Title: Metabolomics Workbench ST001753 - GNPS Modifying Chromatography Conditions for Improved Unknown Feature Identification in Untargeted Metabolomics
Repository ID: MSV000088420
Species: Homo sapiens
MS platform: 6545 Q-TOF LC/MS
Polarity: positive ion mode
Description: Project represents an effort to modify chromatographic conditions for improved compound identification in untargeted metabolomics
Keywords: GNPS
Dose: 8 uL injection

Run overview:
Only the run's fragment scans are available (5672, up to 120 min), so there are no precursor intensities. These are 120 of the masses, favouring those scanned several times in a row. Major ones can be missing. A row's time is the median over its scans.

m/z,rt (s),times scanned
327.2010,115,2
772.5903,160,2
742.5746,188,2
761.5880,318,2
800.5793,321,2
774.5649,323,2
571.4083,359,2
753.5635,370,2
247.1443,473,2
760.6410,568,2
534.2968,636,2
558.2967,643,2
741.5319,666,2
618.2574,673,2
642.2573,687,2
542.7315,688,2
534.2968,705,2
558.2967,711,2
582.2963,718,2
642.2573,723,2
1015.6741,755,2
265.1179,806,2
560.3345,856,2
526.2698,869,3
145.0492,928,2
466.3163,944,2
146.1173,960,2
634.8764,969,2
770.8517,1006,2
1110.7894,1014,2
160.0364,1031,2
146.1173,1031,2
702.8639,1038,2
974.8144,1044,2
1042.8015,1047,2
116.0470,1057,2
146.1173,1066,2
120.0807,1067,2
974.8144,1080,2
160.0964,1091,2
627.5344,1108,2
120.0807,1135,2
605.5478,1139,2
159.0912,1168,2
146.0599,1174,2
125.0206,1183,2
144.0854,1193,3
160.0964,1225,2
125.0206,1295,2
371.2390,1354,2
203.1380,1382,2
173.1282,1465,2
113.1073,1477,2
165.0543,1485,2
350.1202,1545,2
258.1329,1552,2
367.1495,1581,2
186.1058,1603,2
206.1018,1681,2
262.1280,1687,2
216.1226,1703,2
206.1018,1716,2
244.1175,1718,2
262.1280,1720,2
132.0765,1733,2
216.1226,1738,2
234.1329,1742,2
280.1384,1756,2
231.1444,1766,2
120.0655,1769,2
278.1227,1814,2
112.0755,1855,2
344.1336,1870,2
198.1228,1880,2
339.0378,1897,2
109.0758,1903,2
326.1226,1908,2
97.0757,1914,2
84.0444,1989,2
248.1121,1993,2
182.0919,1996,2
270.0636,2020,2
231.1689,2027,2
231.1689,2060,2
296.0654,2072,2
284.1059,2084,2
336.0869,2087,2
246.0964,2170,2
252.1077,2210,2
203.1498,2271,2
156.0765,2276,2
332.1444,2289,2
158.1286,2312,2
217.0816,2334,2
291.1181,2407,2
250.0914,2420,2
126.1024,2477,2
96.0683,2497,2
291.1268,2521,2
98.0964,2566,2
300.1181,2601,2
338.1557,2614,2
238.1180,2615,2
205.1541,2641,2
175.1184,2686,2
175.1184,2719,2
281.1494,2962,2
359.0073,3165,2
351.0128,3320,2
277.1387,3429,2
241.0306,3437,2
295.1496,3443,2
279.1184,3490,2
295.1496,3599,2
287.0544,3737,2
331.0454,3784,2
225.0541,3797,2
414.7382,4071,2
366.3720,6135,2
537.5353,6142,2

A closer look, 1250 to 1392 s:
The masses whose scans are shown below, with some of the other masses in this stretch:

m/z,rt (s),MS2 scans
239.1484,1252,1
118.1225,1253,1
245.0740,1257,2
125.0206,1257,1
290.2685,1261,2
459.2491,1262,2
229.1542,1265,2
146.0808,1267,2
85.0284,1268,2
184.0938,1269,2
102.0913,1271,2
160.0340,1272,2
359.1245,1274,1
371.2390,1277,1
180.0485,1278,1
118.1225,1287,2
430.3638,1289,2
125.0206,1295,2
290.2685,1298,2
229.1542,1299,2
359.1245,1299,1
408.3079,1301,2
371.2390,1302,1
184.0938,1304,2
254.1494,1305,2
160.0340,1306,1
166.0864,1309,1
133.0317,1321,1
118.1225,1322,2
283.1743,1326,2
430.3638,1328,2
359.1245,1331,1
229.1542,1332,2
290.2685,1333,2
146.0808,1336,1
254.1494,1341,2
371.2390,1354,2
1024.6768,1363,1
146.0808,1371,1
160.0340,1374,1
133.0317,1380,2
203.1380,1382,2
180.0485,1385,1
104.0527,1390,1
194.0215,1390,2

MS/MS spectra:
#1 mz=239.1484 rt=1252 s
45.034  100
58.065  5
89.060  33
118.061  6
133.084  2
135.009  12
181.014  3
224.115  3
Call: Likely pentaethylene glycol, OCCOCCOCCOCCOCCO or a close isomer (C10H22O6, [M+H]+). Likely class: Organooxygen compounds.
Chance of each structure for C10H22O6 [M+H]+: pentaethylene glycol, OCCOCCOCCOCCOCCO: 0.38 | something else: 0.62
Peak assignments: m/z 89.060 C4H9O2+ | m/z 45.034 C2H5O+

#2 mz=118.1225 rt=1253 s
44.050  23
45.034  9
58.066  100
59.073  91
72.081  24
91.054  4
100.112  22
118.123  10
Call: Likely N,N-Diethylethanolamine, CCN(CC)CCO (C6H15NO, [M+H]+). Likely class: Organonitrogen compounds.
Chance of each structure for C6H15NO [M+H]+: N,N-Diethylethanolamine, CCN(CC)CCO: 0.80 | something else: 0.20
Peak assignments: m/z 118.123 precursor | m/z 100.112 C6H14N+ (H2O lost) | m/z 72.081 C4H10N+ (C2H6O lost) | m/z 58.066 C3H8N+ (C3H8O lost) | m/z 45.034 C2H5O+ (C4H11N lost) | m/z 44.050 C2H6N+ (C4H10O lost)

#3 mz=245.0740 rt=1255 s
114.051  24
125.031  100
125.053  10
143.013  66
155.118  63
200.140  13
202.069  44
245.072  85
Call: Neutral losses: HNCO to 202.069. No formula scored well. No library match.

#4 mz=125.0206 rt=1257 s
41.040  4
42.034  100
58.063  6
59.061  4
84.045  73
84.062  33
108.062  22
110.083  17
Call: Best ion formula, uncertain: C4H6NaO3+. This scan alone may not settle the call. Some main peaks are unassigned, so the spectrum may be mixed.

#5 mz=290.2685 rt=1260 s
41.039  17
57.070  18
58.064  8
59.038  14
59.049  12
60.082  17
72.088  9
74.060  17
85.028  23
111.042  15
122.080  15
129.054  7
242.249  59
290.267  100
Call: [M]+ of C16H36NO3; a weak lead is dodecyl-hydroxy-bis(2-hydroxyethyl)azanium, CCCCCCCCCCCC[N+](O)(CCO)CCO or something close to it. Likely class: Organonitrogen compounds.
Peak assignments: m/z 290.267 precursor | m/z 242.249 C15H32NO+ (CH4O2 lost) | m/z 85.028 C4H5O2+ | m/z 74.060 C3H8NO+ | m/z 59.049 C3H7O+ | m/z 57.070 C4H9+ | m/z 41.039 C3H5+

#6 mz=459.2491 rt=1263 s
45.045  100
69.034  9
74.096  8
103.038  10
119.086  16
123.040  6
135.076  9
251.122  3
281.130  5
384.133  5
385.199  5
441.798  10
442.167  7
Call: Low-mass fragments fit 119.086 C9H11+, 103.038 C4H7O3+, 74.096 C4H12N+, 69.034 C4H5O+. Ranked ion formulas (unconfirmed): C25H35N2O6+, score 0.24. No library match.

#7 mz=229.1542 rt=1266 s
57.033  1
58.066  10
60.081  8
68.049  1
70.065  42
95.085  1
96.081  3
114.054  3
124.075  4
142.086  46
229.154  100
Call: [M]+ of C11H21N2O3; best candidate, uncertain: Tmap, CC(C(=O)N1CCCC1C(=O)[O-])[N+](C)(C)C. Likely class: Carboxylic acids and derivatives.
Chance of each structure for C11H20N2O3 [M]+: Tmap, CC(C(=O)N1CCCC1C(=O)[O-])[N+](C)(C)C: 0.70 | something else: 0.30
Peak assignments: m/z 229.154 precursor | m/z 142.086 C7H12NO2+ (C4H9NO lost) | m/z 124.075 C7H10NO+ | m/z 114.054 C5H8NO2+ | m/z 96.081 C6H10N+ | m/z 70.065 C4H8N+ | m/z 60.081 C3H10N+ | m/z 58.066 C3H8N+

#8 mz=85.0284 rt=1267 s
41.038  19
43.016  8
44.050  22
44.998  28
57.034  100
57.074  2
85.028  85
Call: Ion formula C4H5O2+; adduct and structure open. This scan alone may not settle the call.
Peak assignments: m/z 85.028 precursor | m/z 57.034 C3H5O+ (CO lost) | m/z 41.038 C3H5+ (CO2 lost)

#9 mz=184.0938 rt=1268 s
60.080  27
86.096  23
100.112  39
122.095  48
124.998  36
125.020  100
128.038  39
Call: C7H15NNaO3+; most likely C7H15NO3 as [M+Na]+. No structure assigned. Likely class: Organonitrogen compounds. Another ion of the same compound would help confirm this.
Peak assignments: m/z 125.020 C4H6NaO3+ (C3H9N lost) | m/z 100.112 C6H14N+ (CHNaO3 lost) | m/z 86.096 C5H12N+ (C2H3NaO3 lost) | m/z 60.080 C3H10N+

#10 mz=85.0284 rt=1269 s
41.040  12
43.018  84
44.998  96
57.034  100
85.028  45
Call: Ion formula C4H5O2+; adduct and structure open. This scan alone may not settle the call.
Peak assignments: m/z 85.028 precursor | m/z 57.034 C3H5O+ (CO lost) | m/z 43.018 C2H3O+ (C2H2O lost)

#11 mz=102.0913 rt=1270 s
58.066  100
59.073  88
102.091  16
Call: Likely Glycine betaine aldehyde, C[N+](C)(C)CC=O or a close isomer (C5H12NO, [M]+).
Chance of each structure for C5H12NO [M]+: Glycine betaine aldehyde, C[N+](C)(C)CC=O: 0.47 | something else: 0.53
Peak assignments: m/z 102.091 precursor | m/z 58.066 C3H8N+ (C2H4O lost)

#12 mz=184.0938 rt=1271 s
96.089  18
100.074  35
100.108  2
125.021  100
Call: C7H15NNaO3+; most likely C7H15NO3 as [M+Na]+. No structure assigned. Likely class: Organonitrogen compounds. Another ion of the same compound would help confirm this.
Peak assignments: m/z 125.021 C4H6NaO3+ (C3H9N lost)

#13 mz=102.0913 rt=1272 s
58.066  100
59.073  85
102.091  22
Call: [M]+ of C5H12NO; best candidate, uncertain: Glycine betaine aldehyde, C[N+](C)(C)CC=O.
Chance of each structure for C5H12NO [M]+: Glycine betaine aldehyde, C[N+](C)(C)CC=O: 0.51 | something else: 0.49
Peak assignments: m/z 102.091 precursor | m/z 58.066 C3H8N+ (C2H4O lost)

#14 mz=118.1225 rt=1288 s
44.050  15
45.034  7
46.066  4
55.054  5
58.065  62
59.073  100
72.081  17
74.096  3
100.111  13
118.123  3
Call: Likely N,N-Diethylethanolamine, CCN(CC)CCO (C6H15NO, [M+H]+). Likely class: Organonitrogen compounds.
Chance of each structure for C6H15NO [M+H]+: N,N-Diethylethanolamine, CCN(CC)CCO: 0.80 | something else: 0.20
Peak assignments: m/z 118.123 precursor | m/z 100.111 C6H14N+ (H2O lost) | m/z 72.081 C4H10N+ (C2H6O lost) | m/z 58.065 C3H8N+ (C3H8O lost) | m/z 55.054 C4H7+ | m/z 46.066 C2H8N+ (C4H8O lost) | m/z 45.034 C2H5O+ (C4H11N lost) | m/z 44.050 C2H6N+ (C4H10O lost)

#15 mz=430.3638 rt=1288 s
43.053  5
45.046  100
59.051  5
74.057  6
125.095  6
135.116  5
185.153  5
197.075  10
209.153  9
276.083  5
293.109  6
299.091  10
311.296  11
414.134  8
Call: Ranked ion formulas (unconfirmed): C23H48N3O4+, score 0.15. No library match.

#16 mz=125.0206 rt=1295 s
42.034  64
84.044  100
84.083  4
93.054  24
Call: Best ion formula, uncertain: C4H6NaO3+. This scan alone may not settle the call. Some main peaks are unassigned, so the spectrum may be mixed.

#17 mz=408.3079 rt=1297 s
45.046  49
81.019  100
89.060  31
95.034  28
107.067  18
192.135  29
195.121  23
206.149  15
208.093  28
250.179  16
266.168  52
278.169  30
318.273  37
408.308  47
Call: Low-mass fragments fit 95.034 C3H3N4+, 89.060 C4H9O2+. Often a marker: 89.060 (polyethylene glycol unit); isomers are possible. No formula scored well. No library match.

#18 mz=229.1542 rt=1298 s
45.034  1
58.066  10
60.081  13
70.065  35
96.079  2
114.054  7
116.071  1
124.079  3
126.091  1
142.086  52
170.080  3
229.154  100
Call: Likely Tmap, CC(C(=O)N1CCCC1C(=O)[O-])[N+](C)(C)C (C11H21N2O3, [M]+). Likely class: Carboxylic acids and derivatives.
Chance of each structure for C11H20N2O3 [M]+: Tmap, CC(C(=O)N1CCCC1C(=O)[O-])[N+](C)(C)C: 0.70 | something else: 0.30
Peak assignments: m/z 229.154 precursor | m/z 170.080 C8H12NO3+ (C3H9N lost) | m/z 142.086 C7H12NO2+ (C4H9NO lost) | m/z 70.065 C4H8N+ pyrrolinium (proline/pyrrolidine immonium) | m/z 60.081 C3H10N+ protonated trimethylamine | m/z 58.066 C3H8N+

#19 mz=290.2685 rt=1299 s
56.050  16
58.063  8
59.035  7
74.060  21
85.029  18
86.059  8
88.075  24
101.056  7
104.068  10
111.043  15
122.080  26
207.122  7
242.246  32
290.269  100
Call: Ion formula C16H36NO3+; adduct and structure open.
Chance of each structure: 16-hydroxypalmitic acid, O=C(O)CCCCCCCCCCCCCCCO as [M+NH4]+: 0.22 | N,N-bis(2-hydroxyethyl)dodecan-3-amine oxide, CCCCCCCCCC(CC)[N+]([O-])(CCO)CCO as [M+H]+: 0.04 | N,N-bis(2-hydroxyethyl)dodecan-1-amine oxide, CCCCCCCCCCCC[N+]([O-])(CCO)CCO as [M+H]+: 0.03 | something else: 0.71
Peak assignments: m/z 290.269 precursor | m/z 242.246 C15H32NO+ (CH4O2 lost) | m/z 122.080 C4H12NO3+ | m/z 88.075 C4H10NO+ | m/z 86.059 C4H8NO+ | m/z 85.029 C4H5O2+ | m/z 74.060 C3H8NO+ | m/z 56.050 C3H6N+

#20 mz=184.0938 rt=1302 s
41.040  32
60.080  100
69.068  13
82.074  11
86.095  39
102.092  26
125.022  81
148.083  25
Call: Ion formula C7H15NNaO3+; adduct and structure open. Another ion of the same compound would help confirm this.

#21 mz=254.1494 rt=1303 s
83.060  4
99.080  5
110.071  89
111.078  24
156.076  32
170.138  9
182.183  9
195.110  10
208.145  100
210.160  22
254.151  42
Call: Likely 2-(hexanoylamino)-3-(1H-imidazol-5-yl)propanoic acid, CCCCCC(=O)NC(Cc1cnc[nH]1)C(=O)O or a close isomer (C12H19N3O3, [M+H]+). Likely class: Carboxylic acids and derivatives.
Chance of each structure for C12H19N3O3 [M+H]+: 2-(hexanoylamino)-3-(1H-imidazol-5-yl)propanoic acid, CCCCCC(=O)NC(Cc1cnc[nH]1)C(=O)O: 0.35 | His-C6:0, CCCCCC(=O)NC(Cc1ncc[nH]1)C(=O)O: 0.04 | something else: 0.61
Peak assignments: m/z 254.151 precursor | m/z 210.160 C11H20N3O+ (CO2 lost) | m/z 208.145 C11H18N3O+ (CH2O2 lost) | m/z 110.071 C5H8N3+ | m/z 99.080 C6H11O+

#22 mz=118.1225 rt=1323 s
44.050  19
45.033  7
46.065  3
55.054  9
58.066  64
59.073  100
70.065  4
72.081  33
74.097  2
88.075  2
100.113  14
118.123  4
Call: Likely N,N-Diethylethanolamine, CCN(CC)CCO (C6H15NO, [M+H]+). Likely class: Organonitrogen compounds.
Chance of each structure for C6H15NO [M+H]+: N,N-Diethylethanolamine, CCN(CC)CCO: 0.80 | something else: 0.20
Peak assignments: m/z 118.123 precursor | m/z 100.113 C6H14N+ (H2O lost) | m/z 72.081 C4H10N+ (C2H6O lost) | m/z 58.066 C3H8N+ (C3H8O lost) | m/z 55.054 C4H7+ | m/z 45.033 C2H5O+ (C4H11N lost) | m/z 44.050 C2H6N+ (C4H10O lost)

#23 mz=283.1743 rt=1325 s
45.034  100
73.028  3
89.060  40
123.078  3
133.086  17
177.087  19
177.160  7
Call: [M+H]+ of C12H26O7; best candidate, uncertain: Hexaethylene glycol, OCCOCCOCCOCCOCCOCCO. Likely class: Organooxygen compounds.
Chance of each structure for C12H26O7 [M+H]+: Hexaethylene glycol, OCCOCCOCCOCCOCCOCCO: 0.69 | something else: 0.31
Peak assignments: m/z 133.086 C6H13O3+ | m/z 89.060 C4H9O2+ | m/z 45.034 C2H5O+

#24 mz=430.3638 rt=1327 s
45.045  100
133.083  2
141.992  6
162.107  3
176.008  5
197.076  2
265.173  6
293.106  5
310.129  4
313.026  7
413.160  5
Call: Ranked ion formulas (unconfirmed): C23H48N3O4+, score 0.15. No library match.

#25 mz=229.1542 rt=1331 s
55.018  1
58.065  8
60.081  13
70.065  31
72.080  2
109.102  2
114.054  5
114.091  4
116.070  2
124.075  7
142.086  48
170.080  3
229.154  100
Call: Likely Tmap, CC(C(=O)N1CCCC1C(=O)[O-])[N+](C)(C)C (C11H21N2O3, [M]+). Likely class: Carboxylic acids and derivatives.
Chance of each structure for C11H20N2O3 [M]+: Tmap, CC(C(=O)N1CCCC1C(=O)[O-])[N+](C)(C)C: 0.70 | something else: 0.30
Peak assignments: m/z 229.154 precursor | m/z 170.080 C8H12NO3+ (C3H9N lost) | m/z 142.086 C7H12NO2+ (C4H9NO lost) | m/z 124.075 C7H10NO+ | m/z 116.070 C5H10NO2+ | m/z 114.091 C6H12NO+ | m/z 114.054 C5H8NO2+ | m/z 72.080 C4H10N+ | m/z 70.065 C4H8N+ pyrrolinium (proline/pyrrolidine immonium) | m/z 60.081 C3H10N+ protonated trimethylamine | m/z 58.065 C3H8N+

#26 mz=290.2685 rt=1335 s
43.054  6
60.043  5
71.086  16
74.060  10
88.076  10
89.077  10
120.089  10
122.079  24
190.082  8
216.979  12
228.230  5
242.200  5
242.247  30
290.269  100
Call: C16H36NO3+; most likely C16H35NO3 as [M+H]+. No structure assigned.

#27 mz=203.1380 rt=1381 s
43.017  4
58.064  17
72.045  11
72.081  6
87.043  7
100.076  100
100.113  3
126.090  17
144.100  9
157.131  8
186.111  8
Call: C9H19N2O3+; most likely C9H18N2O3 as [M+H]+. No structure assigned. Likely class: Carboxylic acids and derivatives.
Chance of each structure for C9H18N2O3 [M+H]+: N-Acetylisoputreanine, CC(=O)NCCCNCCCC(=O)O: 0.61 | something else: 0.39
Peak assignments: m/z 186.111 C9H16NO3+ (NH3 lost) | m/z 100.076 C5H10NO+ | m/z 72.081 C4H10N+ | m/z 72.045 C3H6NO+ | m/z 58.064 C3H8N+

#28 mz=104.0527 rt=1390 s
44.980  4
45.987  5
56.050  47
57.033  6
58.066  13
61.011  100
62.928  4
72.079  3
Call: C4H10NS+; most likely C4H9NS as [M+H]+. No structure assigned.
Chance of each structure for C4H9NS [M+H]+: CSCCC=N (in silico): 0.17 | 1-(methylsulfanylmethyl)aziridine, CSCN1CC1: 0.10 | N-(methylsulfanylmethyl)ethenamine, C=CNCSC: 0.05 | something else: 0.68
Peak assignments: m/z 61.011 C2H5S+ (C2H5N lost) | m/z 58.066 C3H8N+ (CH2S lost) | m/z 56.050 C3H6N+ (CH4S lost)

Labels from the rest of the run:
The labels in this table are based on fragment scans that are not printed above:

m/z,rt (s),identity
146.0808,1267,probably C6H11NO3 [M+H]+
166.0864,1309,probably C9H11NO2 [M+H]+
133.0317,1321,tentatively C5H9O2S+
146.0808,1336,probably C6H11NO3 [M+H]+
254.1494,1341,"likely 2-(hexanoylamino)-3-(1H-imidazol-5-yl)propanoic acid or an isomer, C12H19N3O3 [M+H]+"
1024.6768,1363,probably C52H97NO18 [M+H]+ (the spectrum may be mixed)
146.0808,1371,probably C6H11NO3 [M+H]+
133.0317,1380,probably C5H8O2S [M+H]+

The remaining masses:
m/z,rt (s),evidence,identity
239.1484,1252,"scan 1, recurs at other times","likely pentaethylene glycol or an isomer, C10H22O6 [M+H]+, usually a lab contaminant (perhaps background, or a peak's tail)"
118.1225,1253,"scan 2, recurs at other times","likely N,N-Diethylethanolamine, C6H15NO [M+H]+, usually a lab contaminant (perhaps background, or a peak's tail)"
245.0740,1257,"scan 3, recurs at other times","unknown (perhaps background, or a peak's tail)"
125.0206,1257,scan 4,tentatively C4H6NaO3+ (the spectrum may be mixed)
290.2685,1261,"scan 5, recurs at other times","tentatively dodecyl-hydroxy-bis(2-hydroxyethyl)azanium or an isomer, C16H36NO3 [M]+, usually a lab contaminant (perhaps background, or a peak's tail)"
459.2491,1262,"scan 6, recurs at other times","unknown (perhaps background, or a peak's tail)"
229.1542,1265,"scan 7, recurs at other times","tentatively Tmap, C11H21N2O3 [M]+ (perhaps background, or a peak's tail)"
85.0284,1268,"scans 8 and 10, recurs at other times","probably C4H5O2+ (perhaps background, or a peak's tail)"
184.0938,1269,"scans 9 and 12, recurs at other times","probably C7H15NO3 [M+Na]+ (perhaps background, or a peak's tail)"
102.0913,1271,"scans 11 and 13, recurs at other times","likely Glycine betaine aldehyde or an isomer, C5H12NO [M]+ (perhaps background, or a peak's tail)"
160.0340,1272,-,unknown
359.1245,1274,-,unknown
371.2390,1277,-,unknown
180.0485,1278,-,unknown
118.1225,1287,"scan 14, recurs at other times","likely N,N-Diethylethanolamine, C6H15NO [M+H]+, usually a lab contaminant (perhaps background, or a peak's tail)"
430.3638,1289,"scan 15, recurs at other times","unknown (perhaps background, or a peak's tail)"
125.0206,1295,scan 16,tentatively C4H6NaO3+ (the spectrum may be mixed)
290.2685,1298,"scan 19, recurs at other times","C16H36NO3+ (perhaps background, or a peak's tail)"
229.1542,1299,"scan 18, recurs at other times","likely Tmap, C11H21N2O3 [M]+ (perhaps background, or a peak's tail)"
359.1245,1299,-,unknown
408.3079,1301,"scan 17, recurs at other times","unknown (perhaps background, or a peak's tail)"
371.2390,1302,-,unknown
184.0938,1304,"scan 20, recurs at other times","probably C7H15NNaO3+ (perhaps background, or a peak's tail)"
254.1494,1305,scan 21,"likely 2-(hexanoylamino)-3-(1H-imidazol-5-yl)propanoic acid or an isomer, C12H19N3O3 [M+H]+"
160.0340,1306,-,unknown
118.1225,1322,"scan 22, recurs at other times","likely N,N-Diethylethanolamine, C6H15NO [M+H]+, usually a lab contaminant (perhaps background, or a peak's tail)"
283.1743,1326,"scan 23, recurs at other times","tentatively Hexaethylene glycol, C12H26O7 [M+H]+, usually a lab contaminant (perhaps background, or a peak's tail)"
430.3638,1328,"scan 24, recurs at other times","unknown (perhaps background, or a peak's tail)"
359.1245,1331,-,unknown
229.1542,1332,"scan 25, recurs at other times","likely Tmap, C11H21N2O3 [M]+ (perhaps background, or a peak's tail)"
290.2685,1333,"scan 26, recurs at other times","probably C16H35NO3 [M+H]+ (perhaps background, or a peak's tail)"
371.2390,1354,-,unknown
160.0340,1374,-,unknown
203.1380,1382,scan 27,probably C9H18N2O3 [M+H]+
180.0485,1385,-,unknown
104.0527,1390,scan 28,probably C4H9NS [M+H]+
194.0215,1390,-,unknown